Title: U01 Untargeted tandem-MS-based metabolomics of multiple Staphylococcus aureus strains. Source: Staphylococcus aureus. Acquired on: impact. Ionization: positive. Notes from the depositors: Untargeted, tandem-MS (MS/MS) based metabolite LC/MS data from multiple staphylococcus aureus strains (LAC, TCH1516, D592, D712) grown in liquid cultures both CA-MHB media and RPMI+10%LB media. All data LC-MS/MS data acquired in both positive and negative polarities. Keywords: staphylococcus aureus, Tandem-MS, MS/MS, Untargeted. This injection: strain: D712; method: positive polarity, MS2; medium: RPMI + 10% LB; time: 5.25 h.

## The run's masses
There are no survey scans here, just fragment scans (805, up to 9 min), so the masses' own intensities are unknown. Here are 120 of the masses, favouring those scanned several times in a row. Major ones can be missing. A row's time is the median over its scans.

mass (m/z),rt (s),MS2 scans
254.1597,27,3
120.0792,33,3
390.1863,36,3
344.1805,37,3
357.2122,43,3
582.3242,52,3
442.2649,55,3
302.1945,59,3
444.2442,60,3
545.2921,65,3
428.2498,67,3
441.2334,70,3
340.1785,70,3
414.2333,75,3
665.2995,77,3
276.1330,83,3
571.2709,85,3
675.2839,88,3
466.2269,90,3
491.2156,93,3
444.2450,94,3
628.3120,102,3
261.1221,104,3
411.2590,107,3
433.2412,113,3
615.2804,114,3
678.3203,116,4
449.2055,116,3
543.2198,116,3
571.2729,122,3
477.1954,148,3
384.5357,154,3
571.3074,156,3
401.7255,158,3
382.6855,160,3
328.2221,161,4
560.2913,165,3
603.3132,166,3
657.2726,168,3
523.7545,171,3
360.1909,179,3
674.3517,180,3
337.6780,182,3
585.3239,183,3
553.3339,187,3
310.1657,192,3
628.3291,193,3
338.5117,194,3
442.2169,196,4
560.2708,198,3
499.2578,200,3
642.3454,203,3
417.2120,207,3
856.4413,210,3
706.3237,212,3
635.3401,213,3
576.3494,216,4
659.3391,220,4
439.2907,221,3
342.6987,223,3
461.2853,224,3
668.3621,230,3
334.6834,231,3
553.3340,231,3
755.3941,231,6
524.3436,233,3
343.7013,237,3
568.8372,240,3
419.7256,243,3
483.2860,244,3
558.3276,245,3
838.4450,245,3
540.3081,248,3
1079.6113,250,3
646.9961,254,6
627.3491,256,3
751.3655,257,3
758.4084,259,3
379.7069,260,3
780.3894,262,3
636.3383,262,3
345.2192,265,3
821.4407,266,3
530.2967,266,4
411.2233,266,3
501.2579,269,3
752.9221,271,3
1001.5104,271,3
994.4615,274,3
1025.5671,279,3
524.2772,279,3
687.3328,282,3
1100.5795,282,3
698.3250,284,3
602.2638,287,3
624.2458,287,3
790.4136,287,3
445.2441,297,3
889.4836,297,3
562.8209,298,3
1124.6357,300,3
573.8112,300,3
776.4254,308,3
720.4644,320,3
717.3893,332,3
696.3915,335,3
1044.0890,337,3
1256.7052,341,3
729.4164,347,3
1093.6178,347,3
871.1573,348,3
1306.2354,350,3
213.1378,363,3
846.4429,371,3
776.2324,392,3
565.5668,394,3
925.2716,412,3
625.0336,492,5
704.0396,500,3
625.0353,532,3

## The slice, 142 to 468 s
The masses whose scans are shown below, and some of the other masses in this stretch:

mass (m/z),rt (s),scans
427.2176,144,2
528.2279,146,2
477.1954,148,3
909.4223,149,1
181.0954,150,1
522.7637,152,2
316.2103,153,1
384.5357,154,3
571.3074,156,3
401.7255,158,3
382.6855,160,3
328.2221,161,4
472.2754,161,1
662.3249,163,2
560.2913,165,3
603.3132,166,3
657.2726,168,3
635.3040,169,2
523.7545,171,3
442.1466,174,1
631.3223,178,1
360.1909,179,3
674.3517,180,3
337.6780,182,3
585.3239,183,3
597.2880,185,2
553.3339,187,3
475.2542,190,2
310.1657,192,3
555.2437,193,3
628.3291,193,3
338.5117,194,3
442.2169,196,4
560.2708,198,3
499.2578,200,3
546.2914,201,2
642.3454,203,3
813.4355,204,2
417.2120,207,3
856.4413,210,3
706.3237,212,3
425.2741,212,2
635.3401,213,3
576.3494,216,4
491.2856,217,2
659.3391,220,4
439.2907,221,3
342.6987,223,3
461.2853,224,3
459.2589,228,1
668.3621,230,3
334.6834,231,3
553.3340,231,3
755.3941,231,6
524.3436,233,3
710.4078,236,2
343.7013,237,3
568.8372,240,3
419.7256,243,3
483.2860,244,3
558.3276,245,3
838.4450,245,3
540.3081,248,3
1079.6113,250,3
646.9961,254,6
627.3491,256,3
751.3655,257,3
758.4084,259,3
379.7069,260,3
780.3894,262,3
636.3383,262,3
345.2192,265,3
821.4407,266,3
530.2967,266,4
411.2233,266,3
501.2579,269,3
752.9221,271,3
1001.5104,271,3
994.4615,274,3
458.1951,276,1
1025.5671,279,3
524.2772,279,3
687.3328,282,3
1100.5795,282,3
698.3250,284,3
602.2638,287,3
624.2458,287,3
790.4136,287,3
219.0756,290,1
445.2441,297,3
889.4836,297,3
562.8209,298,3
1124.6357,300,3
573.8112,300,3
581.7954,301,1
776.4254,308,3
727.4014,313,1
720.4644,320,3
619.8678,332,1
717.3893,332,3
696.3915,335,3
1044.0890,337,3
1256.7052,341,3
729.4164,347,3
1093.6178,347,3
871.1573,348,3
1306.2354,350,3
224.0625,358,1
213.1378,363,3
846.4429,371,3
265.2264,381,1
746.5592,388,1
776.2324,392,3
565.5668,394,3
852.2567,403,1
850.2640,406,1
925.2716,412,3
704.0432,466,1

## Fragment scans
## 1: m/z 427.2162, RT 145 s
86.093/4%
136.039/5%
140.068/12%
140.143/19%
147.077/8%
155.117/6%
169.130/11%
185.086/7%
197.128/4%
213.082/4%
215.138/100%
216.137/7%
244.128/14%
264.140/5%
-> Fragment formulas: 215.138 C10H19N2O3+, 140.143 C9H18N+. Composition C19H31N4O7+; not identified further.
Structure candidates for C19H32N4O8 [M+H-H2O]+, most likely first: CC(C)C(NC(=O)C1CCCN1C(=O)C(NC(=O)C(N)CCC(=O)O)C(C)O)C(=O)O (in silico) (17%) | other (83%)

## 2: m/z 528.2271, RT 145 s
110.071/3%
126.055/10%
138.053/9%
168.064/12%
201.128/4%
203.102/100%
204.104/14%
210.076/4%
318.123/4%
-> Tentative composition C22H34N5O10+. A better scan would help confirm this.

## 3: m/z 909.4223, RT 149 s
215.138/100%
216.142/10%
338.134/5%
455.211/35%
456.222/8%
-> Composition C40H61N8O16+; not identified further.
Structure candidates for C20H30N4O8 [2M+H]+, most likely first: CC(C)C(NC(=O)C1CCCN1C(=O)C(CCC(=O)O)NC(=O)C1CCC(=O)N1)C(=O)O (in silico) (21%) | other (79%)

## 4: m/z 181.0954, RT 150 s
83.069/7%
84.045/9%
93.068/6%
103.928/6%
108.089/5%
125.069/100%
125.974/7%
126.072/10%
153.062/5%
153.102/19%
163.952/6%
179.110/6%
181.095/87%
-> Composition C9H13N2O2+; not identified further. May be an in-source fragment.

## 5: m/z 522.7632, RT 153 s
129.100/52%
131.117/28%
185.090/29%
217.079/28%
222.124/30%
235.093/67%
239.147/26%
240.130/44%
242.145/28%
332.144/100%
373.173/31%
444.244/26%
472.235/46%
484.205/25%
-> Unassigned.

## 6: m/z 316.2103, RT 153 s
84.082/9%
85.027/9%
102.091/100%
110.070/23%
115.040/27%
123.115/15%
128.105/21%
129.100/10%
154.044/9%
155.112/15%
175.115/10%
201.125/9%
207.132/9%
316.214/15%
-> Tentative composition C16H30NO5+. This spectrum alone may not be enough to confirm it.

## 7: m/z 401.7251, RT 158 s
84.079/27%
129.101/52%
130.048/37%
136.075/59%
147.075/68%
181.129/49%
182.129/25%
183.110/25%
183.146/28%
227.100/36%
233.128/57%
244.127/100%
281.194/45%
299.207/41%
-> Fragments with one fitting formula: 84.079 C5H10N+. Often a marker: 84.079 (lysine or pipecolate immonium); isomers are possible.

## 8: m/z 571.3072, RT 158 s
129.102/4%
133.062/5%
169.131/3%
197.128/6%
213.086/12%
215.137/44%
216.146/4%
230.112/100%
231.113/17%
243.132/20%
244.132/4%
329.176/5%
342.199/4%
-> Peaks explained: 230.112 C9H16N3O4+, 215.137 C10H19N2O3+. Likely formula C25H42N6O9 ([M+H]+, ion C25H43N6O9+). Likely class: Polypeptides.
Structure candidates for C25H42N6O9 [M+H]+, most likely first: CCC(C)C(NC(=O)C(N)CCC(=O)O)C(=O)NC(C(=O)N1CCCC1C(=O)NC(CC(N)=O)C(=O)O)C(C)C (49%) | other (51%)

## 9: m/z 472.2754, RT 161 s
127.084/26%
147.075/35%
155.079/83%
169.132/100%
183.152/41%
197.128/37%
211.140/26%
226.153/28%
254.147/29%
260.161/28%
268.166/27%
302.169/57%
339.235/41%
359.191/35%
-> Assigned product ions: 302.169 C13H24N3O5+, 169.132 C9H17N2O+, 155.079 C7H11N2O2+. Likely formula C21H37N5O7 ([M+H]+, ion C21H38N5O7+). Likely class: Polypeptides.
Structure candidates for C21H37N5O7 [M+H]+, most likely first: CC(C)CC(N)C(=O)NCC(=O)N1CCCC1C(=O)NC(C(=O)NC(CO)C(=O)O)C(C)C (in silico) (5%) | CCC(C)C(N)C(=O)NCC(=O)N1CCCC1C(=O)NC(C(=O)NC(CO)C(=O)O)C(C)C (in silico) (5%) | other (90%)

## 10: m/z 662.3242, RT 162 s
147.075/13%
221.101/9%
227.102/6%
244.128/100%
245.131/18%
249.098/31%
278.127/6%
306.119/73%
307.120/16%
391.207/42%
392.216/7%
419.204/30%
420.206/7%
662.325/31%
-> Likely formula C29H43N9O9 ([M+H]+, ion C29H44N9O9+). Likely class: Polypeptides.
Structure candidates for C29H43N9O9 [M+H]+, most likely first: CC(C)CC(NC(=O)CNC(=O)C(Cc1cnc[nH]1)NC(=O)C1CCC(=O)N1)C(=O)N1CCCC1C(=O)NC(CCC(N)=O)C(=O)O (in silico) (12%) | CCC(C)C(NC(=O)CNC(=O)C(Cc1cnc[nH]1)NC(=O)C1CCC(=O)N1)C(=O)N1CCCC1C(=O)NC(CCC(N)=O)C(=O)O (in silico) (9%) | other (79%)

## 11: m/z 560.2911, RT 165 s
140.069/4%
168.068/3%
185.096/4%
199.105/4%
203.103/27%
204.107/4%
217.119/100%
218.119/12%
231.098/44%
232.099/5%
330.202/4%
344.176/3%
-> Likely formula C24H41N5O10 ([M+H]+, ion C24H42N5O10+). Likely class: Polypeptides.
Structure candidates for C24H41N5O10 [M+H]+, most likely first: CCC(C)C(NC(=O)C(CCC(=O)O)NC(=O)C(N)C(C)O)C(=O)N1CCCC1C(=O)NC(C(=O)O)C(C)O (in silico) (12%) | CC(C)CC(NC(=O)C(CCC(=O)O)NC(=O)C(N)C(C)O)C(=O)N1CCCC1C(=O)NC(C(=O)O)C(C)O (in silico) (7%) | other (81%)

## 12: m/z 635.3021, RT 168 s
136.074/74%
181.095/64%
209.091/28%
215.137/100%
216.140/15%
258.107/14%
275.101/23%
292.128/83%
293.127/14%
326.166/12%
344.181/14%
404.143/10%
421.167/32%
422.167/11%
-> Assigned ions: 404.143 C19H22N3O7+, 258.107 C10H16N3O5+, 215.137 C10H19N2O3+, 209.091 C10H13N2O3+, 181.095 C9H13N2O2+, 136.074 C8H10NO+. Likely formula C29H42N6O10 ([M+H]+, ion C29H43N6O10+). Likely class: Carboxylic acids and derivatives.
Structure candidates for C29H42N6O10 [M+H]+, most likely first: CC(C)C(NC(=O)C1CCCN1C(=O)C(CCC(=O)O)NC(=O)C(CCC(N)=O)NC(=O)C(N)Cc1ccc(O)cc1)C(=O)O (in silico) (23%) | other (77%)

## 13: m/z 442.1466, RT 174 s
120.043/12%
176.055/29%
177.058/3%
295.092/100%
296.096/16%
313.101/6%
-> Level 2: folic acid | C19H19N7O6 | [M+H]+ | Nc1nc(=O)c2nc(CNc3ccc(C(=O)NC(CCC(=O)O)C(=O)O)cc3)cnc2[nH]1

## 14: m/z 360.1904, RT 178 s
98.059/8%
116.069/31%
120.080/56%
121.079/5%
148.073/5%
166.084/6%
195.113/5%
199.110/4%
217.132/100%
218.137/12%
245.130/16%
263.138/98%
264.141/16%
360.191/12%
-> Assigned product ions: 217.132 C13H17N2O+, 120.080 C8H10N+. [M+H]+ of C19H25N3O4; a weak lead is Pro-Phe-Pro, O=C(NC(Cc1ccccc1)C(=O)N1CCCC1C(=O)O)C1CCCN1 or something close to it. Likely class: Polypeptides.

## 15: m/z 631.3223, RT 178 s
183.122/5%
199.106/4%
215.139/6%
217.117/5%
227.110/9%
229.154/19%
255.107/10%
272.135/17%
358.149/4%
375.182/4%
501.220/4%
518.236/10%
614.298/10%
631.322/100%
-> Assigned product ions: 229.154 C11H21N2O3+, 215.139 C10H19N2O3+. Likely formula C26H46N8O8S ([M+H]+, ion C26H47N8O8S+).
Structure candidates for C26H46N8O8S [M+H]+, most likely first: CCC(C)C(NC(=O)C1CCCN1C(=O)C(CCSC)NC(=O)C(CC(=O)O)NC(=O)C(N)CCCNC(=N)N)C(=O)O (in silico) (11%) | other (89%)

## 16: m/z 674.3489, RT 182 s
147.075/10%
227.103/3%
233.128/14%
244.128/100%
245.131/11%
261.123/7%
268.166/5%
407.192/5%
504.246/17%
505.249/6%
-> Assigned product ions: 504.246 C29H34N3O5+, 407.192 C24H27N2O4+, 147.075 C5H11N2O3+. Likely formula C32H47N7O9 ([M+H]+, ion C32H48N7O9+).
Structure candidates for C32H47N7O9 [M+H]+, most likely first: CC(N)C(=O)NC(C(=O)N1CCCC1C(=O)NC(Cc1ccc(O)cc1)C(=O)N1CCCC1C(=O)NC(CCC(N)=O)C(=O)O)C(C)C (45%) | other (55%)

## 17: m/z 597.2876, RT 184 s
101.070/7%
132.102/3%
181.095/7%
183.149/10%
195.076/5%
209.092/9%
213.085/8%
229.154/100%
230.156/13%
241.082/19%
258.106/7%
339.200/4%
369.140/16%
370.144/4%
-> Fragment formulas: 369.140 C15H21N4O7+, 229.154 C11H21N2O3+. Likely formula C26H40N6O10 ([M+H]+, ion C26H41N6O10+).
Structure candidates for C26H40N6O10 [M+H]+, most likely first: CCC(C)C(NC(=O)C1CCCN1C(=O)C(CCC(N)=O)NC(=O)C(CCC(=O)O)NC(=O)C1CCC(=O)N1)C(=O)O (in silico) (11%) | CC(C)CC(NC(=O)C1CCCN1C(=O)C(CCC(N)=O)NC(=O)C(CCC(=O)O)NC(=O)C1CCC(=O)N1)C(=O)O (in silico) (3%) | other (86%)

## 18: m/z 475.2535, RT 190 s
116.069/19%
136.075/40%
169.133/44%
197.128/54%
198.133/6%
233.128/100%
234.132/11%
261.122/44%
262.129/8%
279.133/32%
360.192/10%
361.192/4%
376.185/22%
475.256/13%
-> Likely formula C24H34N4O6 ([M+H]+, ion C24H35N4O6+).
Structure candidates for C24H34N4O6 [M+H]+, most likely first: CC(C)C(N)C(=O)N1CCCC1C(=O)NC(Cc1ccc(O)cc1)C(=O)N1CCCC1C(=O)O (in silico) (23%) | other (77%)

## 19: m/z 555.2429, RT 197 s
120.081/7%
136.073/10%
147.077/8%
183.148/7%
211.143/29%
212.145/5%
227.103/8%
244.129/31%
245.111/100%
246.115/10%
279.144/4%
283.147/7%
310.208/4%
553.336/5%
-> Assigned ions: 245.111 C10H17N2O5+, 211.143 C11H19N2O2+, 183.148 C10H19N2O+, 136.073 C8H10NO+. Likely formula C28H34N4O8 ([M+H]+, ion C28H35N4O8+). Likely class: Polypeptides.
Structure candidates for C28H34N4O8 [M+H]+, most likely first: NC(Cc1ccccc1)C(=O)NC(Cc1ccc(O)cc1)C(=O)N1CCCC1C(=O)NC(CCC(=O)O)C(=O)O (in silico) (21%) | other (79%)

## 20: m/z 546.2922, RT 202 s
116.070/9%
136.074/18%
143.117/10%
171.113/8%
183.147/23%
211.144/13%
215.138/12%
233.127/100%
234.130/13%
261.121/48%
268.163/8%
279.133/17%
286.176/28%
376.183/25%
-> Assigned ions: 376.183 C19H26N3O5+, 286.176 C18H24NO2+, 261.121 C14H17N2O3+, 233.127 C13H17N2O2+, 183.147 C10H19N2O+, 136.074 C8H10NO+. Likely formula C27H39N5O7 ([M+H]+, ion C27H40N5O7+). Likely class: Polypeptides.

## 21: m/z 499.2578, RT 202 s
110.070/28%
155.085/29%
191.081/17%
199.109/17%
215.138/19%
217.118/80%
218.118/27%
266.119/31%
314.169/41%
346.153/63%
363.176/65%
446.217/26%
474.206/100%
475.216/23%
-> No confident match or formula.

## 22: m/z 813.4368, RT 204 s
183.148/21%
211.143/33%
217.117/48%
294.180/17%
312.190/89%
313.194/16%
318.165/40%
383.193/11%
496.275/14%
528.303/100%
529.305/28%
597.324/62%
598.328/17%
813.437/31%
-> Fragments: 211.143 C11H19N2O2+, 183.148 C10H19N2O+. Likely formula C36H60N8O13 ([M+H]+, ion C36H61N8O13+).

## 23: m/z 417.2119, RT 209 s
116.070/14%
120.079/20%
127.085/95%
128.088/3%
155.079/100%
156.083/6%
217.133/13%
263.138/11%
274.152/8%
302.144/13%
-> Fragments: 302.144 C16H20N3O3+, 217.133 C13H17N2O+, 155.079 C7H11N2O2+, 127.085 C6H11N2O+, 120.079 C8H10N+, 116.070 C5H10NO2+. Likely formula C21H28N4O5 ([M+H]+, ion C21H29N4O5+). Likely class: Polypeptides.
Structure candidates for C21H28N4O5 [M+H]+, most likely first: NCC(=O)N1CCCC1C(=O)NC(Cc1ccccc1)C(=O)N1CCCC1C(=O)O (in silico) (21%) | other (79%)

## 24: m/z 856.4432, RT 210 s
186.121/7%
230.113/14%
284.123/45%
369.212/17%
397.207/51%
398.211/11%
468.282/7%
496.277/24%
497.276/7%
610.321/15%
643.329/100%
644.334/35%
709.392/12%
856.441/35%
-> Likely formula C37H61N9O14 ([M+H]+, ion C37H62N9O14+). Likely class: Carboxylic acids and derivatives.
Structure candidates for C37H61N9O14 [M+H]+, most likely first: CCC(C)C(NC(=O)C(CCC(=O)O)NC(=O)CNC(=O)C1CCCN1C(=O)C(NC(=O)C(N)CC(N)=O)C(C)C)C(=O)NC(C(=O)NC(CCC(=O)O)C(=O)O)C(C)C (in silico) (7%) | CC(C)CC(NC(=O)C(CCC(=O)O)NC(=O)CNC(=O)C1CCCN1C(=O)C(NC(=O)C(N)CC(N)=O)C(C)C)C(=O)NC(C(=O)NC(CCC(=O)O)C(=O)O)C(C)C (in silico) (4%) | other (89%)

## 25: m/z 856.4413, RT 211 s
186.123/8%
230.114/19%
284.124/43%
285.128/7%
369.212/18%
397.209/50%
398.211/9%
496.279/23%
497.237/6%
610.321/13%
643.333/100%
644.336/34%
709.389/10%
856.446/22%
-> Likely formula C37H61N9O14 ([M+H]+, ion C37H62N9O14+). Likely class: Carboxylic acids and derivatives.
Structure candidates for C37H61N9O14 [M+H]+, most likely first: CCC(C)C(NC(=O)C(CCC(=O)O)NC(=O)CNC(=O)C1CCCN1C(=O)C(NC(=O)C(N)CC(N)=O)C(C)C)C(=O)NC(C(=O)NC(CCC(=O)O)C(=O)O)C(C)C (in silico) (7%) | CC(C)CC(NC(=O)C(CCC(=O)O)NC(=O)CNC(=O)C1CCCN1C(=O)C(NC(=O)C(N)CC(N)=O)C(C)C)C(=O)NC(C(=O)NC(CCC(=O)O)C(=O)O)C(C)C (in silico) (4%) | other (89%)

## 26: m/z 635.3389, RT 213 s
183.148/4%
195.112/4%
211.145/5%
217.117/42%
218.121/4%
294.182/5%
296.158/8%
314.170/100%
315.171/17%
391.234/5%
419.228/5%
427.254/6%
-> Fragment formulas: 419.228 C21H31N4O5+, 391.234 C25H31N2O2+, 296.158 C14H22N3O4+, 294.182 C20H24NO+, 211.145 C16H19+, 183.148 C10H19N2O+. Likely formula C30H46N6O9 ([M+H]+, ion C30H47N6O9+). Likely class: Polypeptides.
Structure candidates for C30H46N6O9 [M+H]+, most likely first: CC(C)CC(NC(=O)C1CCCN1C(=O)C1CCC(=O)N1)C(=O)N1CCCC1C(=O)N1CCCC1C(=O)NC(C(=O)O)C(C)O (in silico) (13%) | CCC(C)C(NC(=O)C1CCCN1C(=O)C1CCC(=O)N1)C(=O)N1CCCC1C(=O)N1CCCC1C(=O)NC(C(=O)O)C(C)O (in silico) (3%) | other (84%)

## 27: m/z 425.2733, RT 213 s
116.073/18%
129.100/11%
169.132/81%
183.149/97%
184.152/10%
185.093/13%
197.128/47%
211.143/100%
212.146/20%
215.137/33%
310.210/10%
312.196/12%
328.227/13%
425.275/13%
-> Fragments: 211.143 C11H19N2O2+, 197.128 C10H17N2O2+, 169.132 C9H17N2O+. Likely formula C21H36N4O5 ([M+H]+, ion C21H37N4O5+).
Structure candidates for C21H36N4O5 [M+H]+, most likely first: CC(C)CC(N)C(=O)N1CCCC1C(=O)NC(C(=O)N1CCCC1C(=O)O)C(C)C (in silico) (14%) | CCC(C)C(N)C(=O)N1CCCC1C(=O)NC(C(=O)N1CCCC1C(=O)O)C(C)C (in silico) (4%) | other (82%)

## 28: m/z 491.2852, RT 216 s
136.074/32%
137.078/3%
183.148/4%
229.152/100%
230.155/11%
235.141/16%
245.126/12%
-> Fragments: 245.126 C14H17N2O2+, 235.141 C13H19N2O2+, 229.152 C11H21N2O3+, 136.074 C8H10NO+. Composition C25H39N4O6+; not identified further. Likely class: Carboxylic acids and derivatives.

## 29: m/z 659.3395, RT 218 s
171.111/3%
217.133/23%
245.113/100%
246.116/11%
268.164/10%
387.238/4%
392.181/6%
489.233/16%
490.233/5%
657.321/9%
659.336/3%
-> [M+H]+ of C32H46N6O9; probably CC(NC(=O)C(N)C(C)C)C(=O)N1CCCC1C(=O)NC(Cc1ccccc1)C(=O)N1CCCC1C(=O)NC(CCC(=O)O)C(=O)O or a near isomer. Likely class: Carboxylic acids and derivatives.

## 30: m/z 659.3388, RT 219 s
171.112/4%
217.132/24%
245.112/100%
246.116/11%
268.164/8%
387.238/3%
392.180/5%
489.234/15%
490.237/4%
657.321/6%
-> Assigned product ions: 489.234 C29H33N2O5+, 268.164 C13H22N3O3+, 217.132 C13H17N2O+, 171.112 C8H15N2O2+. [M+H]+ of C32H46N6O9; probably CC(NC(=O)C(N)C(C)C)C(=O)N1CCCC1C(=O)NC(Cc1ccccc1)C(=O)N1CCCC1C(=O)NC(CCC(=O)O)C(=O)O or a near isomer. Likely class: Carboxylic acids and derivatives.

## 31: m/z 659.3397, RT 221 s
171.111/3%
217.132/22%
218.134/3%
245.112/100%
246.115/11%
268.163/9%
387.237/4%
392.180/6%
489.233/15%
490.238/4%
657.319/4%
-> Peaks explained: 268.163 C13H22N3O3+, 217.132 C13H17N2O+. [M+H]+ of C32H46N6O9; probably CC(NC(=O)C(N)C(C)C)C(=O)N1CCCC1C(=O)NC(Cc1ccccc1)C(=O)N1CCCC1C(=O)NC(CCC(=O)O)C(=O)O or a near isomer. Likely class: Carboxylic acids and derivatives.

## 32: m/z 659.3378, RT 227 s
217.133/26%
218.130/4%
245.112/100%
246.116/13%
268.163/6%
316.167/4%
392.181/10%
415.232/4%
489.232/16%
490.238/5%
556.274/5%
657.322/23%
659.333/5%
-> Peaks explained: 268.163 C13H22N3O3+, 217.133 C13H17N2O+. [M+H]+ of C32H46N6O9; probably CC(NC(=O)C(N)C(C)C)C(=O)N1CCCC1C(=O)NC(Cc1ccccc1)C(=O)N1CCCC1C(=O)NC(CCC(=O)O)C(=O)O or a near isomer. Likely class: Carboxylic acids and derivatives.

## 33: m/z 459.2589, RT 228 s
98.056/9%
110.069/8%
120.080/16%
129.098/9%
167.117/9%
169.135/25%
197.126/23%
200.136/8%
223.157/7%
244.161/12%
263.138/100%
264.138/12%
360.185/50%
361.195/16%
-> Assigned product ions: 360.185 C19H26N3O4+, 263.138 C14H19N2O3+, 197.126 C10H17N2O2+, 120.080 C8H10N+. Likely formula C24H34N4O5 ([M+H]+, ion C24H35N4O5+). Likely class: Polypeptides.
Structure candidates for C24H34N4O5 [M+H]+, most likely first: CC(C)C(N)C(=O)N1CCCC1C(=O)N1CCCC1C(=O)NC(Cc1ccccc1)C(=O)O (in silico) (23%) | other (77%)

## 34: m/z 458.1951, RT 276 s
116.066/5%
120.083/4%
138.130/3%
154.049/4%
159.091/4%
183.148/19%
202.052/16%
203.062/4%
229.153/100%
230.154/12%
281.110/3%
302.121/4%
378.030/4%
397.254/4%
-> Fragments: 229.153 C11H21N2O3+, 202.052 C8H12NO3S+, 183.148 C10H19N2O+. Tentative composition C20H32N3O7S+.

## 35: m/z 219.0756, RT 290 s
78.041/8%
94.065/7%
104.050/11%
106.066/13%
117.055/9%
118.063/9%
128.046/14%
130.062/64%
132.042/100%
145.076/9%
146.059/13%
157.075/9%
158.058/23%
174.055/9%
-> Fragment formulas: 158.058 C10H8NO+, 146.059 C9H8NO+, 132.042 C8H6NO+. Likely formula C11H10N2O3 ([M+H]+, ion C11H11N2O3+).

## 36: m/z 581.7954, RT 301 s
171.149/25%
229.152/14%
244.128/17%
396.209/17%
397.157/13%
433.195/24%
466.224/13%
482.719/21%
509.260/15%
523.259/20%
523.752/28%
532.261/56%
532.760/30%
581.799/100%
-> Not annotated.

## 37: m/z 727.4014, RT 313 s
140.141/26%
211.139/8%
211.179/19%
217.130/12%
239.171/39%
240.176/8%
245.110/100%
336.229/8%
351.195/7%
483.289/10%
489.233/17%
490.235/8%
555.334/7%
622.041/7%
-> Fragments with one fitting formula: 140.141 C9H18N+.

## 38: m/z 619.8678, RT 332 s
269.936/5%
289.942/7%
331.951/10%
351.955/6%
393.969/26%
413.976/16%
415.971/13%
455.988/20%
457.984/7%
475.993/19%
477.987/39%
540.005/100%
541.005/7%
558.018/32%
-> Reads as inorganic or metal-containing ion.

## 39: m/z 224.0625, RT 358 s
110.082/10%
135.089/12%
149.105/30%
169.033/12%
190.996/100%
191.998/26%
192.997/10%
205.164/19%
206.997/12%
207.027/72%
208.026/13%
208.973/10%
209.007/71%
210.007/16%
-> Reads as metal adduct ion.

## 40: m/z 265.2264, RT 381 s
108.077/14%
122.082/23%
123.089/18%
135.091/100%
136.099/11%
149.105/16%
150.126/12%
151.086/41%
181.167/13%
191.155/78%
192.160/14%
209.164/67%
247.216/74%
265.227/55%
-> Fragment formulas: 247.216 C16H27N2+, 209.164 C12H21N2O+, 151.086 C8H11N2O+, 135.091 C8H11N2+. Likely formula C16H28N2O ([M+H]+, ion C16H29N2O+).

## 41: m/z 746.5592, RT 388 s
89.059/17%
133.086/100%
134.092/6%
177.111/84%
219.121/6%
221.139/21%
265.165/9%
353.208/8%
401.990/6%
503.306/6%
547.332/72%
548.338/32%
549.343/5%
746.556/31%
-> Fragments: 547.332 C24H51O13+, 177.111 C8H17O4+. Tentative composition C37H80NO13+. Likely class: Organooxygen compounds.

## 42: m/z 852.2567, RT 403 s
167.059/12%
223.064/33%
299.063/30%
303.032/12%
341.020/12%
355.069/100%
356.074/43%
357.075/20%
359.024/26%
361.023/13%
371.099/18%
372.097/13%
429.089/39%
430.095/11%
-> Reads as siloxane background ion.

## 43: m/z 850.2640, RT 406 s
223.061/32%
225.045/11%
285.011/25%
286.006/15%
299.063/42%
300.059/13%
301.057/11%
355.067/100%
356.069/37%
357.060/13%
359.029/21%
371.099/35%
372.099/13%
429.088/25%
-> Reads as siloxane background ion.

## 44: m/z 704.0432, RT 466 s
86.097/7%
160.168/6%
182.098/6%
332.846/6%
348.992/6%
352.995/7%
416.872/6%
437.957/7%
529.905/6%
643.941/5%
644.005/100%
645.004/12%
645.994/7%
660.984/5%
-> Fragments with one fitting formula: 160.168 C9H22NO+, 86.097 C5H12N+.

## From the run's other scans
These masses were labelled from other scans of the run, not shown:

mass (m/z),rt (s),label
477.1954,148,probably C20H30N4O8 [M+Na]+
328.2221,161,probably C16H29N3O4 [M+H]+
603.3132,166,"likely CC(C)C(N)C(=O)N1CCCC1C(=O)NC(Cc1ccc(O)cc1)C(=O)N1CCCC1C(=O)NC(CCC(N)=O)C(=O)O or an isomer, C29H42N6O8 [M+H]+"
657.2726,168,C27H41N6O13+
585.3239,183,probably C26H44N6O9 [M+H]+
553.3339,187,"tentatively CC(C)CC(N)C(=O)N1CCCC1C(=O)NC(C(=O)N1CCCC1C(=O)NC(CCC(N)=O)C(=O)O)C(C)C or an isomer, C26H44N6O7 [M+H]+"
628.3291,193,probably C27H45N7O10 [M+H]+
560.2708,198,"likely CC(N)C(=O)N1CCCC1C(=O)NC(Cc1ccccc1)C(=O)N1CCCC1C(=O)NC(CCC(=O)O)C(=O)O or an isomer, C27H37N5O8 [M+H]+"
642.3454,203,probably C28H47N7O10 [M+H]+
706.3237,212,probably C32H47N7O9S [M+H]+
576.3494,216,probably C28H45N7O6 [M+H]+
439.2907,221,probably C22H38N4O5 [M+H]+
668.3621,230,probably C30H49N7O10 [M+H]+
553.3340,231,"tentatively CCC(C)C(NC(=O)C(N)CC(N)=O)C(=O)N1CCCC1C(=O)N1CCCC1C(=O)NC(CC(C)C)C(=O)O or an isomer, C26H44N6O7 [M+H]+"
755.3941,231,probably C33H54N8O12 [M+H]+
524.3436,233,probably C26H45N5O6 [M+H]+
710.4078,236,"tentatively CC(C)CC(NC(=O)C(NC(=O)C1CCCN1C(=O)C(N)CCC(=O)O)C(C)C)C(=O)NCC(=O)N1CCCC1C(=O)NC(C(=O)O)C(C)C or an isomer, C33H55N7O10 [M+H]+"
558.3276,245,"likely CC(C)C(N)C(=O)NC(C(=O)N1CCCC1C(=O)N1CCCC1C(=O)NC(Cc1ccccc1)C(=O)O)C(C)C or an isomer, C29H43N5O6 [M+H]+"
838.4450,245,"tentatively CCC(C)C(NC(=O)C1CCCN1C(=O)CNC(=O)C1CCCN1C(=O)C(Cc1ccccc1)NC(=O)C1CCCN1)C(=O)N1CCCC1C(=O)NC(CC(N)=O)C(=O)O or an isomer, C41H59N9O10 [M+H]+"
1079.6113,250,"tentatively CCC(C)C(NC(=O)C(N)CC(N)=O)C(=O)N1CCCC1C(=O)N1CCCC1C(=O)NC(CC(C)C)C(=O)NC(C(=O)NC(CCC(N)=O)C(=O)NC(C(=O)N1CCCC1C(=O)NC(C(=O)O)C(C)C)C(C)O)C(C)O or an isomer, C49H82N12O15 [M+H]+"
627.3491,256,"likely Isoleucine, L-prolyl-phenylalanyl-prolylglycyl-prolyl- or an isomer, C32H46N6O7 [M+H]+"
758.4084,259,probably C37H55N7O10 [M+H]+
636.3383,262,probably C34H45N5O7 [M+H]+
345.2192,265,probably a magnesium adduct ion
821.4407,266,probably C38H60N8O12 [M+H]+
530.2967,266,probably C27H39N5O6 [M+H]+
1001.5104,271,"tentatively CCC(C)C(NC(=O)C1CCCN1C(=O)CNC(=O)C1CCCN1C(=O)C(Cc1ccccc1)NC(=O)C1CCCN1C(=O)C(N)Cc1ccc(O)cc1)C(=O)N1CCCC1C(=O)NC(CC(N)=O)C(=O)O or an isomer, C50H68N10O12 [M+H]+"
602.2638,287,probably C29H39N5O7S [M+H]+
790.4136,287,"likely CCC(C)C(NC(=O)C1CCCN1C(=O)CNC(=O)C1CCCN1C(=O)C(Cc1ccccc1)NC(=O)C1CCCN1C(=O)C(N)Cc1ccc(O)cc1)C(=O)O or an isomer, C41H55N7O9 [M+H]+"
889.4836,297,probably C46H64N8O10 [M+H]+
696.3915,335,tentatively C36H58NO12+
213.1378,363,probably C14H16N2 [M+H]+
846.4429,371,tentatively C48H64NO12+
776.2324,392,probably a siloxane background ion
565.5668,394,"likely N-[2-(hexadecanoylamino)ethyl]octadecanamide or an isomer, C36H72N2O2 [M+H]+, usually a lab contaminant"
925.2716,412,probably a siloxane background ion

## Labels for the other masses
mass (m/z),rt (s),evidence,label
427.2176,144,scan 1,C19H31N4O7+
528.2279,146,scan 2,tentatively C22H34N5O10+
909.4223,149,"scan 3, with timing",probably [2M+H]+ of the molecule that gives 477.1954 (C20H30N4O8)
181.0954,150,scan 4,probably C9H13N2O2+
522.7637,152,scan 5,unknown
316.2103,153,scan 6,tentatively C16H30NO5+
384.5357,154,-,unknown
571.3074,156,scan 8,probably C25H42N6O9 [M+H]+
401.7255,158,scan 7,unknown
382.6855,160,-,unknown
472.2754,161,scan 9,probably C21H37N5O7 [M+H]+
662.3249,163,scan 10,probably C29H43N9O9 [M+H]+
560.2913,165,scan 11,probably C24H41N5O10 [M+H]+
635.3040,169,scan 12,probably C29H42N6O10 [M+H]+
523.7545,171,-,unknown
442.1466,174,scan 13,"putatively folic acid, C19H19N7O6 [M+H]+"
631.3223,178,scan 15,probably C26H46N8O8S [M+H]+
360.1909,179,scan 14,"tentatively Pro-Phe-Pro or an isomer, C19H25N3O4 [M+H]+"
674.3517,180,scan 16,probably C32H47N7O9 [M+H]+
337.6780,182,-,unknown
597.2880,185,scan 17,probably C26H40N6O10 [M+H]+
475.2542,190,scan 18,probably C24H34N4O6 [M+H]+
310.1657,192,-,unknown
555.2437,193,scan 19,probably C28H34N4O8 [M+H]+
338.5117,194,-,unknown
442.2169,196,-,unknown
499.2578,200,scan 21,unknown
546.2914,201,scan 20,probably C27H39N5O7 [M+H]+
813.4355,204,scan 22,probably C36H60N8O13 [M+H]+
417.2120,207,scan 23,probably C21H28N4O5 [M+H]+
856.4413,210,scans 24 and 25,probably C37H61N9O14 [M+H]+
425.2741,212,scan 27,probably C21H36N4O5 [M+H]+
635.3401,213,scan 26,probably C30H46N6O9 [M+H]+
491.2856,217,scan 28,C25H39N4O6+
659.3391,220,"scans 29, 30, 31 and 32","likely CC(NC(=O)C(N)C(C)C)C(=O)N1CCCC1C(=O)NC(Cc1ccccc1)C(=O)N1CCCC1C(=O)NC(CCC(=O)O)C(=O)O or an isomer, C32H46N6O9 [M+H]+"
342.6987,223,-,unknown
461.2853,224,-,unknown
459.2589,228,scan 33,probably C24H34N4O5 [M+H]+
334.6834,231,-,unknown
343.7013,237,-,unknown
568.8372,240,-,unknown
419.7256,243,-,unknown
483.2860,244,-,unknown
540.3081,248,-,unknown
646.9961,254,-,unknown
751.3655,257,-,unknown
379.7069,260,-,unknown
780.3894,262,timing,probably [M+Na]+ of the molecule that gives 758.4084 (C37H55N7O10)
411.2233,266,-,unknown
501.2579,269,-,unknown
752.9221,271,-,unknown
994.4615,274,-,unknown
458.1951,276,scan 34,tentatively C20H32N3O7S+
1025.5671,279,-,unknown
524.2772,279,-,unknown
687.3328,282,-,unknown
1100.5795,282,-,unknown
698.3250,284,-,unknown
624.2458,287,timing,probably [M+Na]+ of the molecule that gives 602.2638 (C29H39N5O7S)
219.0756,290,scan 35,probably C11H10N2O3 [M+H]+
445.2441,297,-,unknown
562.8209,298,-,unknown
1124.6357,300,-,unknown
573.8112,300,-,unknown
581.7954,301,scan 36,unknown
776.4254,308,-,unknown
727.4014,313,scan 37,unknown
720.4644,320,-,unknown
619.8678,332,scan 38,probably an inorganic or metal-containing ion
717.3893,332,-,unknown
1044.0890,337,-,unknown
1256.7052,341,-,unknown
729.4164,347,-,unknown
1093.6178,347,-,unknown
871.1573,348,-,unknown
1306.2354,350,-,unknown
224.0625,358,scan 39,probably a metal adduct ion
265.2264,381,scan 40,probably C16H28N2O [M+H]+
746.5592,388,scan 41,tentatively C37H80NO13+
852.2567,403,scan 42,probably a siloxane background ion
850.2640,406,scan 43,probably a siloxane background ion
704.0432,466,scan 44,unknown

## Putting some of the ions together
- At 148 s, 2 masses probably come from one molecule, C20H30N4O8: 477.1954 [M+Na]+ and 909.4223 [2M+H]+.
- At 259 s, 2 masses probably come from one molecule, C37H55N7O10: 758.4084 [M+H]+ and 780.3894 [M+Na]+.
- At 287 s, 2 masses probably come from one molecule, C29H39N5O7S: 602.2638 [M+H]+ and 624.2458 [M+Na]+.